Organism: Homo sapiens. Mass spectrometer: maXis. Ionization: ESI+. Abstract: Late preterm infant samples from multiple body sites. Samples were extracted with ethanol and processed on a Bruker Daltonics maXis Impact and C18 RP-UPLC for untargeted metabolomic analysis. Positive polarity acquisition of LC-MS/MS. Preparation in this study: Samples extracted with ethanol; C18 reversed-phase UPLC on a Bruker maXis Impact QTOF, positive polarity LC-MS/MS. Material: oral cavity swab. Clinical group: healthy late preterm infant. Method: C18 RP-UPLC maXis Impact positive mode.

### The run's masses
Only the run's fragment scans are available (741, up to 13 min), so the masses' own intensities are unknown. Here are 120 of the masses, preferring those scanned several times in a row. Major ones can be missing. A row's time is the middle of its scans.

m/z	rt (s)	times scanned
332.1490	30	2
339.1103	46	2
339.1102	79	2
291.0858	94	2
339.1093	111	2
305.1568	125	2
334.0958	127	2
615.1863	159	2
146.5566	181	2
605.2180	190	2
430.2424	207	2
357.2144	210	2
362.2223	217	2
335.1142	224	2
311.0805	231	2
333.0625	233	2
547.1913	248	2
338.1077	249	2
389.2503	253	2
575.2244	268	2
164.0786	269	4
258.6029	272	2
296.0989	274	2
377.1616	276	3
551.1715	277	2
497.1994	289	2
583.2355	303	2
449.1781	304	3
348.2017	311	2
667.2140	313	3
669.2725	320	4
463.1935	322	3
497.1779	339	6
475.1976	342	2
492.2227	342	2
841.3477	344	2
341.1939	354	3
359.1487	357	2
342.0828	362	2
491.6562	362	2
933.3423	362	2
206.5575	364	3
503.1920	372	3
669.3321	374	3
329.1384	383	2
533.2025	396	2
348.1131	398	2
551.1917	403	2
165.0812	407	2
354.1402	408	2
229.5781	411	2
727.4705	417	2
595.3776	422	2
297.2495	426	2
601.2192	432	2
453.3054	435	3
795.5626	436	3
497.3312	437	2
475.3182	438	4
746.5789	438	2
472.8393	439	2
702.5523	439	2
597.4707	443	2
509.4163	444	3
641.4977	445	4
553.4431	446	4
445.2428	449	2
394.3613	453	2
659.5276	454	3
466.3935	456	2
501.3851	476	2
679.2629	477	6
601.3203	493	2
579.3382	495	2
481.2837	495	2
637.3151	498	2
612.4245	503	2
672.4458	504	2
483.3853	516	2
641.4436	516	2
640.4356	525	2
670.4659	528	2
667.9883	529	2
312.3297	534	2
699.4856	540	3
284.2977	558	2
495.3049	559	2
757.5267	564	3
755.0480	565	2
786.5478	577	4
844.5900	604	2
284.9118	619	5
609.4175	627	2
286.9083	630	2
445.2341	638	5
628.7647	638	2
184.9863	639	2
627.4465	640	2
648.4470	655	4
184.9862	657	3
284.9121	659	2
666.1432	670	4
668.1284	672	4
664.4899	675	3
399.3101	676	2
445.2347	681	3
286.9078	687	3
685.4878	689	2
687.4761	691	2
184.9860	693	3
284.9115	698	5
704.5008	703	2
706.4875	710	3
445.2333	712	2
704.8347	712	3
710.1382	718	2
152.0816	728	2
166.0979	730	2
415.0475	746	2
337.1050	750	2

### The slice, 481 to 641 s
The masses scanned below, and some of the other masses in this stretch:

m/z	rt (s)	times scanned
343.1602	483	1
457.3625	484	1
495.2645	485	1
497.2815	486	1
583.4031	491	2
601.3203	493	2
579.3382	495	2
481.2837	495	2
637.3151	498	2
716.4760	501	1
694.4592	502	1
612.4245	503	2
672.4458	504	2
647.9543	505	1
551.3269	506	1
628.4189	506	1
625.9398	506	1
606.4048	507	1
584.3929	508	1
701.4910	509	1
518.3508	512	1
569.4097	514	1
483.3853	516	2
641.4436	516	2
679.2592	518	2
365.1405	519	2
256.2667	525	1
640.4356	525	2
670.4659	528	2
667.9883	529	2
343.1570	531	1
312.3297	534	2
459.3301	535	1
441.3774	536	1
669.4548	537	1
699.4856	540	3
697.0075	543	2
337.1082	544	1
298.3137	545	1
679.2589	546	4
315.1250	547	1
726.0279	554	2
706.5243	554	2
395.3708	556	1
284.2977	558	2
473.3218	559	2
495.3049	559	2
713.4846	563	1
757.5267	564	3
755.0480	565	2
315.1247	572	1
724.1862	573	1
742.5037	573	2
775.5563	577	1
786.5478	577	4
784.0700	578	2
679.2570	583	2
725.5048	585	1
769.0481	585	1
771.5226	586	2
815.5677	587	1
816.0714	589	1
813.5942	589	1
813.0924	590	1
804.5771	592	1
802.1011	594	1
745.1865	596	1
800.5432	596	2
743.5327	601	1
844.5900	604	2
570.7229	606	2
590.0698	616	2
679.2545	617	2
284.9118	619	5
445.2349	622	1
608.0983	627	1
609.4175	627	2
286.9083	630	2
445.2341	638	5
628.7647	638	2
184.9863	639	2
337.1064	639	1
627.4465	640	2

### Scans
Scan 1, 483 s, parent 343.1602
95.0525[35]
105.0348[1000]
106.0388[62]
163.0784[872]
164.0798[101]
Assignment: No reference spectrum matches. Tentative formulas, best first: C18H23N4OS+ 0.10.

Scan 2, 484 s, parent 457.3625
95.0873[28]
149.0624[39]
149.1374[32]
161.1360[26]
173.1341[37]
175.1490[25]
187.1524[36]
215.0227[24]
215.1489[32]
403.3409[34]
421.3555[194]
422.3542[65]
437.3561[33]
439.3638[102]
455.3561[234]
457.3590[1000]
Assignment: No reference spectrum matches. No confident formula. Neutral losses: HF to 437.3561. By mass alone: 149.1374 C5H17N4O+.

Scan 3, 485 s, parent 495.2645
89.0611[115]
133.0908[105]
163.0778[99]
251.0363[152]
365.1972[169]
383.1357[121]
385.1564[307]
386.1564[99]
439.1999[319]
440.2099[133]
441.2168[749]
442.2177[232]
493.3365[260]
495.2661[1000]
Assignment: Ion formula probably C30H40O4P+. A better scan would help confirm this. Confidence 0.75.
Chance of each structure for C30H39O4P [M+H]+:
- tris(4-tert-butylphenyl) phosphate, CC(C)(C)c1ccc(OP(=O)(Oc2ccc(C(C)(C)C)cc2)Oc2ccc(C(C)(C)C)cc2)cc1 (0.25)
- tris[4-(2-methylpropyl)phenyl] phosphate, CC(C)Cc1ccc(OP(=O)(Oc2ccc(CC(C)C)cc2)Oc2ccc(CC(C)C)cc2)cc1 (0.09)
- Tris(tert-butylphenyl) phosphate, CC(C)(C)c1ccccc1OP(=O)(Oc1ccccc1C(C)(C)C)Oc1ccccc1C(C)(C)C (0.04)
- other (0.62)
Peaks:
- 383.1357: C22H24O4P+
- 385.1564: C22H26O4P+
- 439.1999: C26H32O4P+ (C4H8 lost)
- 441.2168: C26H34O4P+ (C4H6 lost)
- 495.2661: C30H40O4P+ (precursor)

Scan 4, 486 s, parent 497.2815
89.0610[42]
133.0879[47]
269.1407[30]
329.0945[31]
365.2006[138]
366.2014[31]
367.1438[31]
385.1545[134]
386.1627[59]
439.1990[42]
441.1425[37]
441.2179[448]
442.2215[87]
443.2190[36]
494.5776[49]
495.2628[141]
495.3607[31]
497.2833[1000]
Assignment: Tentatively bis(2,4-ditert-butylphenyl) hydrogen phosphate, CC(C)(C)c1ccc(OP(=O)(O)Oc2ccc(C(C)(C)C)cc2C(C)(C)C)c(C(C)(C)C)c1 (C28H43O4P, [M+Na]+). This ion alone may not settle the call. Confidence 0.54.
Peaks:
- 367.1438: C20H25NaO3P+
- 385.1545: C20H27NaO4P+
- 439.1990: C24H33NaO4P+ (C4H10 lost)
- 441.2179: C24H35NaO4P+ (C4H8 lost)
- 497.2833: C28H43NaO4P+ (precursor)

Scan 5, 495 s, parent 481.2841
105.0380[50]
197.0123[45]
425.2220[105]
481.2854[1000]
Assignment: Ion formula probably C32H37N2O2+. A better scan would help confirm this. Confidence 0.71.
Chance of each structure for C32H36N2O2 [M+H]+:
- 4-[4-(4-butoxyanilino)phenyl]-N-(4-butoxyphenyl)aniline, CCCCOc1ccc(Nc2ccc(-c3ccc(Nc4ccc(OCCCC)cc4)cc3)cc2)cc1 (0.06)
- CCCCn1c2cc3c(=O)c4c(C)cc(C)cc4n(CCCC)c3cc2c(=O)c2c(C)cc(C)cc21 (0.05)
- 2,5,9-tributyl-12H-quinolino[2,3-b]acridine-7,14-dione, CCCCc1ccc2[nH]c3cc4c(=O)c5cc(CCCC)ccc5n(CCCC)c4cc3c(=O)c2c1 (0.03)
- other (0.86)
Peaks:
- 425.2220: C28H29N2O2+ (C4H8 lost)
- 481.2854: C32H37N2O2+ (precursor)

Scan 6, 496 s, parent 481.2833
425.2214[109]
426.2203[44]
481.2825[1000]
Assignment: Ion formula probably C32H37N2O2+. A better scan would help confirm this. Confidence 0.71.
Chance of each structure for C32H36N2O2 [M+H]+:
- 4-[4-(4-butoxyanilino)phenyl]-N-(4-butoxyphenyl)aniline, CCCCOc1ccc(Nc2ccc(-c3ccc(Nc4ccc(OCCCC)cc4)cc3)cc2)cc1 (0.06)
- CCCCn1c2cc3c(=O)c4c(C)cc(C)cc4n(CCCC)c3cc2c(=O)c2c(C)cc(C)cc21 (0.05)
- 2,5,9-tributyl-12H-quinolino[2,3-b]acridine-7,14-dione, CCCCc1ccc2[nH]c3cc4c(=O)c5cc(CCCC)ccc5n(CCCC)c4cc3c(=O)c2c1 (0.03)
- other (0.86)
Peaks:
- 425.2214: C28H29N2O2+ (C4H8 lost)
- 481.2825: C32H37N2O2+ (precursor)

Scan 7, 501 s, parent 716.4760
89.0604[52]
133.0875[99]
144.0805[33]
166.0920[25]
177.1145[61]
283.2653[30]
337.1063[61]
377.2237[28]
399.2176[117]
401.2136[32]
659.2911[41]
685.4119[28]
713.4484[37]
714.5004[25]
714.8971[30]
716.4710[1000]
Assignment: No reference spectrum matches. Tentative formulas, best first: C41H66NO9+ 0.13. By mass alone: 89.0604 C4H9O2+. Commonly read as 89.0604 (polyethylene glycol unit), though other structures fit.

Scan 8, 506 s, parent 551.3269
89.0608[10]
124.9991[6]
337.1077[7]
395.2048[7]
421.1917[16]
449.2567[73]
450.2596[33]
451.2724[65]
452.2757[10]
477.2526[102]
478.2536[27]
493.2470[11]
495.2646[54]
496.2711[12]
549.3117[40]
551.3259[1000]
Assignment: C33H44FN2O4+; most likely C33H43FN2O4 as [M+H]+. No structure assigned. A better scan would help confirm this. Confidence 0.71.
Chance of each structure for C33H43FN2O4 [M+H]+:
- Cc1nc2c(cc(C3CCC(C)(C)CC3)n2C)c(-c2cc(F)c3c(c2C)CCCO3)c1C(OC(C)(C)C)C(=O)O (0.27)
- other (0.73)
Peaks:
- 395.2048: C25H28FO3+
- 421.1917: C25H26FN2O3+
- 477.2526: C29H34FN2O3+ (C4H10O lost)
- 493.2470: C29H34FN2O4+ (C4H10 lost)
- 495.2646: C29H36FN2O4+ (C4H8 lost)
- 551.3259: C33H44FN2O4+ (precursor)

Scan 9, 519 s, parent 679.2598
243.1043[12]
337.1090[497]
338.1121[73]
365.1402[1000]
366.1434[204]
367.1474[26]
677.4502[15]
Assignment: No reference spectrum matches. Tentative formulas, best first: C33H43O15+ 0.35.

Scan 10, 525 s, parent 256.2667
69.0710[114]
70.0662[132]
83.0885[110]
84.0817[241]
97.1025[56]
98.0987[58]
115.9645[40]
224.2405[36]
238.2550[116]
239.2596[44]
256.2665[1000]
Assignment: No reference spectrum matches. Tentative formulas, best first: C16H34NO+ 0.65. Top candidate: [M+H]+ of C16H33NO. If C16H34NO+: fragment formulas: 238.2550 C16H32N+, 97.1025 C7H13+, 84.0817 C5H10N+, 70.0662 C4H8N+, 69.0710 C5H9+. Neutral losses: H2O to 238.2550, CH4O to 224.2405.

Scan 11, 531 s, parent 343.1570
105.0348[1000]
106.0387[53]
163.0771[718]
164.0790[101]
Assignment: Tentatively Di(propylene glycol) dibenzoate, CC(COCC(C)OC(=O)c1ccccc1)OC(=O)c1ccccc1 or a related isomer (C20H22O5, [M+H]+). A better scan would help confirm this. Confidence 0.61.
Chance of each structure for C20H22O5 [M+H]+:
- Di(propylene glycol) dibenzoate, CC(COCC(C)OC(=O)c1ccccc1)OC(=O)c1ccccc1 (0.44)
- 3-(3-benzoyloxypropoxy)propyl benzoate, O=C(OCCCOCCCOC(=O)c1ccccc1)c1ccccc1 (0.20)
- 2-(2-benzoyloxypropoxy)propyl benzoate, CC(COC(=O)c1ccccc1)OCC(C)OC(=O)c1ccccc1 (0.13)
- 3-(2-benzoyloxypropoxy)propyl benzoate, CC(COCCCOC(=O)c1ccccc1)OC(=O)c1ccccc1 (0.08)
- other (0.15)
Peaks:
- 105.0348: C7H5O+

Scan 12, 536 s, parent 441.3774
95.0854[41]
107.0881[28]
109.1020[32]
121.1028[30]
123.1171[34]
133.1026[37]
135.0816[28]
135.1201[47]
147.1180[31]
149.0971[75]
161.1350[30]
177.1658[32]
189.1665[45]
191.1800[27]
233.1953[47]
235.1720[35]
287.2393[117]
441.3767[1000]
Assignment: [M+H]+ of C30H48O2, probably 11-oxo-alpha-amyrin, CC1CCC2(C)CCC3(C)C(=CC(=O)C4C5(C)CCC(O)C(C)(C)C5CCC43C)C2C1C. Confidence 0.71. Class: Prenol lipids.
Chance of each structure for C30H48O2 [M+H]+:
- 11-oxo-alpha-amyrin, CC1CCC2(C)CCC3(C)C(=CC(=O)C4C5(C)CCC(O)C(C)(C)C5CCC43C)C2C1C (0.71)
- 11-oxo-beta-amyrin, CC1(C)CCC2(C)CCC3(C)C(=CC(=O)C4C5(C)CCC(O)C(C)(C)C5CCC43C)C2C1 (0.16)
- other (0.13)
Peaks:
- 95.0854: C7H11+
- 109.1020: C8H13+
- 123.1171: C9H15+
- 133.1026: C10H13+
- 135.0816: C9H11O+
- 147.1180: C11H15+
- 149.0971: C10H13O+
- 191.1800: C14H23+
- 287.2393: C20H31O+

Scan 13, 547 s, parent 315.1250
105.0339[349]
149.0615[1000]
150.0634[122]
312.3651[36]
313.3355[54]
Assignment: Ion formula probably C18H19O5+. A better scan would help confirm this. Some main peaks are unassigned, so the spectrum may be mixed.

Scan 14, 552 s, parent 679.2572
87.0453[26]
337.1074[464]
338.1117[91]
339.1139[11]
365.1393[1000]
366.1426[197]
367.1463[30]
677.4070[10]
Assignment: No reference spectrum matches. Tentative formulas, best first: C33H43O15+ 0.28; C40H39O10+ 0.10.

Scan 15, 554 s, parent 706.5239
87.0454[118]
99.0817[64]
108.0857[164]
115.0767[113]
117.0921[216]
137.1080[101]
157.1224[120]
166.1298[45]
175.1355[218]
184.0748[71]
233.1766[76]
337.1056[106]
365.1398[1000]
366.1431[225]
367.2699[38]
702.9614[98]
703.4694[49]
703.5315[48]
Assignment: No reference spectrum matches. No confident formula. By mass alone: 137.1080 C8H13N2+, 115.0767 C6H11O2+, 99.0817 C6H11O+, 87.0454 C4H7O2+.

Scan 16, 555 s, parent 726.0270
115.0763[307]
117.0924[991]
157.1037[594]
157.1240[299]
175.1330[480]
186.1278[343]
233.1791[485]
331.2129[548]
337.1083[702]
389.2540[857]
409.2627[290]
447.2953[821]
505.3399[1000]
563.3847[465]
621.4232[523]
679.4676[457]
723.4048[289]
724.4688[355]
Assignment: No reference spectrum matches. No confident formula. By mass alone: 117.0924 C6H13O2+.

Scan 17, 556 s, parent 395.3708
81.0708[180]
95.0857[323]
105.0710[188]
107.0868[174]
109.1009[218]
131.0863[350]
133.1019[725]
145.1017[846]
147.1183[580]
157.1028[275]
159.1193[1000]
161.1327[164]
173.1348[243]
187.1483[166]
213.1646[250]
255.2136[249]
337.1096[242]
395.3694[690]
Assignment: C29H47+; most likely C29H50O2 as [M+H-2H2O]+. No structure assigned. Confidence 0.89. Class: Steroids and steroid derivatives.
Peaks:
- 81.0708: C6H9+
- 95.0857: C7H11+
- 105.0710: C8H9+
- 107.0868: C8H11+
- 109.1009: C8H13+
- 131.0863: C10H11+
- 133.1019: C10H13+
- 145.1017: C11H13+
- 161.1327: C12H17+
- 187.1483: C14H19+
- 213.1646: C16H21+
- 395.3694: C29H47+ (precursor)

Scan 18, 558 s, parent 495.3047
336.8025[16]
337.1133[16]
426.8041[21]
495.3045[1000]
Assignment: Ion formula C29H45NaO3P+; adduct and structure open. This ion alone may not settle the call.

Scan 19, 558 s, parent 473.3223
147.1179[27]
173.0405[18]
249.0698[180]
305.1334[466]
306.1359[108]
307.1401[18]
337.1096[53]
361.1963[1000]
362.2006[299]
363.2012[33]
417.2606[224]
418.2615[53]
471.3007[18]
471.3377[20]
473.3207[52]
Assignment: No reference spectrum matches. Tentative formulas, best first: C24H45N2O7+ 0.21. Neutral losses: C4H8 to 417.2606.

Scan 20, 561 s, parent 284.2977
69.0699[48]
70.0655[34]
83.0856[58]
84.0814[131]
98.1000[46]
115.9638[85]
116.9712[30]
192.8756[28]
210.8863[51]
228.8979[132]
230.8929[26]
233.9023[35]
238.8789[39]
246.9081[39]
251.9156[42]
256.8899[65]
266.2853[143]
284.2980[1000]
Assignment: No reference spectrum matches. No confident formula. Neutral losses: H2O to 266.2853. By mass alone: 84.0814 C5H10N+, 83.0856 C6H11+, 70.0655 C4H8N+, 69.0699 C5H9+. Commonly read as 84.0814 (lysine or pipecolate immonium), 70.0655 (proline immonium), though other structures fit.

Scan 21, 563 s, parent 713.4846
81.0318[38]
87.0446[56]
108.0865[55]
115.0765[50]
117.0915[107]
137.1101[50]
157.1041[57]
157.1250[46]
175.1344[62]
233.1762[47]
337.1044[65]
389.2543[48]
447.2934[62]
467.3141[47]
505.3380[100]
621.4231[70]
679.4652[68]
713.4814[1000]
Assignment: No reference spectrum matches. No confident formula. By mass alone: 115.0765 C6H11O2+, 87.0446 C4H7O2+.

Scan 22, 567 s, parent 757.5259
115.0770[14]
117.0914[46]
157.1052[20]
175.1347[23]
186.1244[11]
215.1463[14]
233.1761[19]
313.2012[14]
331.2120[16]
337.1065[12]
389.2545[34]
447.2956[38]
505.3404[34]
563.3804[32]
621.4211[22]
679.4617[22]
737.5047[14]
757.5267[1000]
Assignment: Ion formula probably C42H75N2NaO6P+. This ion alone may not settle the call. Confidence 0.88.
Peaks:
- 117.0914: C6H13O2+
- 186.1244: C11H17NNa+
- 757.5267: C42H75N2NaO6P+ (precursor)

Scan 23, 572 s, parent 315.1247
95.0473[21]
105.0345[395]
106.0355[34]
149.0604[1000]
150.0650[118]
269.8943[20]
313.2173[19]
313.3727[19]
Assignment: [M+H]+ of C18H18O5; probably Diethylene glycol dibenzoate, O=C(OCCOCCOC(=O)c1ccccc1)c1ccccc1 or a near isomer. Confidence 0.89.
Chance of each structure for C18H18O5 [M+H]+:
- Diethylene glycol dibenzoate, O=C(OCCOCCOC(=O)c1ccccc1)c1ccccc1 (0.42)
- other (0.58)
Peaks:
- 105.0345: C7H5O+
- 149.0604: C9H9O2+

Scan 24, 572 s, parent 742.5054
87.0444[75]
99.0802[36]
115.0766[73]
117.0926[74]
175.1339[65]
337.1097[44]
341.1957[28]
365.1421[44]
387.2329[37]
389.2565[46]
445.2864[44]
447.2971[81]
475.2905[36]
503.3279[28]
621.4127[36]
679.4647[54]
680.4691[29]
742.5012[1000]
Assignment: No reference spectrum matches. No confident formula. By mass alone: 115.0766 C6H11O2+, 87.0444 C4H7O2+.

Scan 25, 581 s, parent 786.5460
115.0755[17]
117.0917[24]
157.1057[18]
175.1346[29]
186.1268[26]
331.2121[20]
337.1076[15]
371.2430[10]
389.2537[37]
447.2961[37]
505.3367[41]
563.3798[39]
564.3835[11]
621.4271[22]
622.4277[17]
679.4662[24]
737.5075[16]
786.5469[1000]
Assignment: Tentatively the lipid PC O-36:6 (C44H78NO7P, [M+Na]+). This ion alone may not settle the call. Confidence 0.64.
Peaks:
- 115.0755: C6H11O2+
- 117.0917: C6H13O2+
- 786.5469: C44H78NNaO7P+ (precursor)

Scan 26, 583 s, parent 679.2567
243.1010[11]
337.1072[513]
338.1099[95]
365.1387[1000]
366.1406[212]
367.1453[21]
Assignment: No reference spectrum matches. Tentative formulas, best first: C33H43O15+ 0.28; C31H44NaO15+ 0.10.

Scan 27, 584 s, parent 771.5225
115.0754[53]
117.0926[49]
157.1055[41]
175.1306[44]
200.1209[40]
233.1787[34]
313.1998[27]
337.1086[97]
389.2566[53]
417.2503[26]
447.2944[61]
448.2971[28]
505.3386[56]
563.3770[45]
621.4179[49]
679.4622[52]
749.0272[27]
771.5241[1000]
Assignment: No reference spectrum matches. No confident formula.

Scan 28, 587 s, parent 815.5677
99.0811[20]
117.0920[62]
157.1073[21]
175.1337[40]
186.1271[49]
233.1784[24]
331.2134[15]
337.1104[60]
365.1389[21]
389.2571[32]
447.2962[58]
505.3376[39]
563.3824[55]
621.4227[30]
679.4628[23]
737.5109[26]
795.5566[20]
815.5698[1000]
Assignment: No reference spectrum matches. No confident formula. Neutral losses: HF to 795.5566, C6H6 to 737.5109.

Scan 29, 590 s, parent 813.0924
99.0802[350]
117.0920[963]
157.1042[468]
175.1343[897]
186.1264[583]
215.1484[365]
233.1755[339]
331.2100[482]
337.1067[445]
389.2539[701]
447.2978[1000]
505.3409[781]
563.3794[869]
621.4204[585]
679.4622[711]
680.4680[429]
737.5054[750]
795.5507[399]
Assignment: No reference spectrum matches. No confident formula.

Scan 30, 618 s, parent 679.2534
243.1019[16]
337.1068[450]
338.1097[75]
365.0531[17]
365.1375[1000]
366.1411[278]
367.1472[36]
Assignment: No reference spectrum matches. Tentative formulas, best first: C40H39O10+ 0.17.

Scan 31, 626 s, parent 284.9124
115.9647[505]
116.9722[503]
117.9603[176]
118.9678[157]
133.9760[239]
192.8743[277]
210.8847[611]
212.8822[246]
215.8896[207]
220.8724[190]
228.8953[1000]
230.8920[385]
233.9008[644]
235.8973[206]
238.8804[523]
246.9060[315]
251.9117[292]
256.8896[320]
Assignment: Likely inorganic or metal-containing ion. Confidence 0.80.

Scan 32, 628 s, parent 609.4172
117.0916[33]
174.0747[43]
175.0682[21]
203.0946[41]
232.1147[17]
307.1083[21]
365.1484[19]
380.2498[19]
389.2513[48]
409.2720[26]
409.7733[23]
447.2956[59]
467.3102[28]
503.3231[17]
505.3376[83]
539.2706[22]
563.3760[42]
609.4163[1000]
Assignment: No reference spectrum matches. No confident formula. Neutral losses: C2H6O to 563.3760.

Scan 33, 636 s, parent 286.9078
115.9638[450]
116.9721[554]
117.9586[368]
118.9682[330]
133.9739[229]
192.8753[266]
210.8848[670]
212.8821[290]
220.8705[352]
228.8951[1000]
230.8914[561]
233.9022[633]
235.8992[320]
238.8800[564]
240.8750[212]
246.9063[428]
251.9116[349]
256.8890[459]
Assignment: Likely inorganic or metal-containing ion. Confidence 0.80.

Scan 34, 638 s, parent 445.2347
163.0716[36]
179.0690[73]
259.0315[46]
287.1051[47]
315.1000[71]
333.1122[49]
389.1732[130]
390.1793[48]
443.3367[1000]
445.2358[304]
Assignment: Ion formula probably C20H39NaO7P+. Some main peaks are unassigned, so the spectrum may be mixed.

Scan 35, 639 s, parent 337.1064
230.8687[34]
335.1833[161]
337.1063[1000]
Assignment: Ion formula probably C20H17O5+. Possibly formed in the source.

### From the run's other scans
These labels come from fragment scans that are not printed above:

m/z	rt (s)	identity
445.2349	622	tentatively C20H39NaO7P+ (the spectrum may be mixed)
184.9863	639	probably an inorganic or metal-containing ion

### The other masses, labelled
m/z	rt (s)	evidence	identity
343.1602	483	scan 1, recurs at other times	unlabelled (perhaps background, or a peak's tail)
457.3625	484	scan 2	unlabelled
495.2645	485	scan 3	tentatively C30H40O4P+
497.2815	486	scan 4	tentatively bis(2,4-ditert-butylphenyl) hydrogen phosphate, C28H43O4P [M+Na]+, usually a lab contaminant
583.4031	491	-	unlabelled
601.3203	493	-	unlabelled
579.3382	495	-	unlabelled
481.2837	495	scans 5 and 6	tentatively C32H37N2O2+
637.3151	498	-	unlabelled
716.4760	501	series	likely a PEG-type polymer or detergent, one of a series with steps of C2H4O
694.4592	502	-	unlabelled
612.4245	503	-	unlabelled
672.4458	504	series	likely a PEG-type polymer or detergent, one of a series with steps of C2H4O
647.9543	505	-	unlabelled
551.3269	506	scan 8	probably C33H43FN2O4 [M+H]+
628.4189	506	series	likely a PEG-type polymer or detergent, one of a series with steps of C2H4O
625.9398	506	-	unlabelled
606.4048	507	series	likely a PEG-type polymer or detergent, one of a series with steps of C2H4O
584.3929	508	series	likely a PEG-type polymer or detergent, one of a series with steps of C2H4O
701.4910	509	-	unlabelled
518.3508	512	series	likely a PEG-type polymer or detergent, one of a series with steps of C2H4O
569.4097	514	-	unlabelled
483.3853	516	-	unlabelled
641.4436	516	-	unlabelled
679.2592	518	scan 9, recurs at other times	unlabelled (perhaps background, or a peak's tail)
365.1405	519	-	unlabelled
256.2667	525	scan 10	unlabelled
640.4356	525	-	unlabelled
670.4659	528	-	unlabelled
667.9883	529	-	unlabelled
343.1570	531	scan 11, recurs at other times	tentatively Di(propylene glycol) dibenzoate or an isomer, C20H22O5 [M+H]+, usually a lab contaminant (perhaps background, or a peak's tail)
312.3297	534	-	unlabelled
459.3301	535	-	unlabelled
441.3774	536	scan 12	likely 11-oxo-alpha-amyrin, C30H48O2 [M+H]+
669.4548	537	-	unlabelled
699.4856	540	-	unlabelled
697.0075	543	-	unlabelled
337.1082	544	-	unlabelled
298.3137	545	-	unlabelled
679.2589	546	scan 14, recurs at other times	unlabelled (perhaps background, or a peak's tail)
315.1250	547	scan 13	tentatively C18H19O5+ (the spectrum may be mixed)
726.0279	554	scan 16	unlabelled
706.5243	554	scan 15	unlabelled
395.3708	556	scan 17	probably C29H50O2 [M+H-2H2O]+
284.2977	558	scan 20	unlabelled
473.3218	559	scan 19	unlabelled
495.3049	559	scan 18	probably C29H45NaO3P+
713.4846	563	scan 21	unlabelled
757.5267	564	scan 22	tentatively C42H75N2NaO6P+
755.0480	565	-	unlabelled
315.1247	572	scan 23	likely Diethylene glycol dibenzoate or an isomer, C18H18O5 [M+H]+, usually a lab contaminant
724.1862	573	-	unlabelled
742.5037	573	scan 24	unlabelled
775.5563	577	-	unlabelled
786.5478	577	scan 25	tentatively PC O-36:6, C44H78NO7P [M+Na]+
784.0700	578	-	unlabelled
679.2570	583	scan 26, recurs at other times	unlabelled (perhaps background, or a peak's tail)
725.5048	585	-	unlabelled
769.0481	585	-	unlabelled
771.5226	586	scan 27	unlabelled
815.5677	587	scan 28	unlabelled
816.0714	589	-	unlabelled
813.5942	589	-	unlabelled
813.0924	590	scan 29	unlabelled
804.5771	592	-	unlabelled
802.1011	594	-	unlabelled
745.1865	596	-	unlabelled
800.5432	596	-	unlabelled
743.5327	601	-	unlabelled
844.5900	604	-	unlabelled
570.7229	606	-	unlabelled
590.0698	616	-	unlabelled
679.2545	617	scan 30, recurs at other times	unlabelled (perhaps background, or a peak's tail)
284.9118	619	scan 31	probably an inorganic or metal-containing ion
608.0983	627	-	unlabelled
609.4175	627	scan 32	unlabelled
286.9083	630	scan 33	probably an inorganic or metal-containing ion
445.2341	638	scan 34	tentatively C20H39NaO7P+ (the spectrum may be mixed)
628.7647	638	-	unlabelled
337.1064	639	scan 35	tentatively C20H17O5+
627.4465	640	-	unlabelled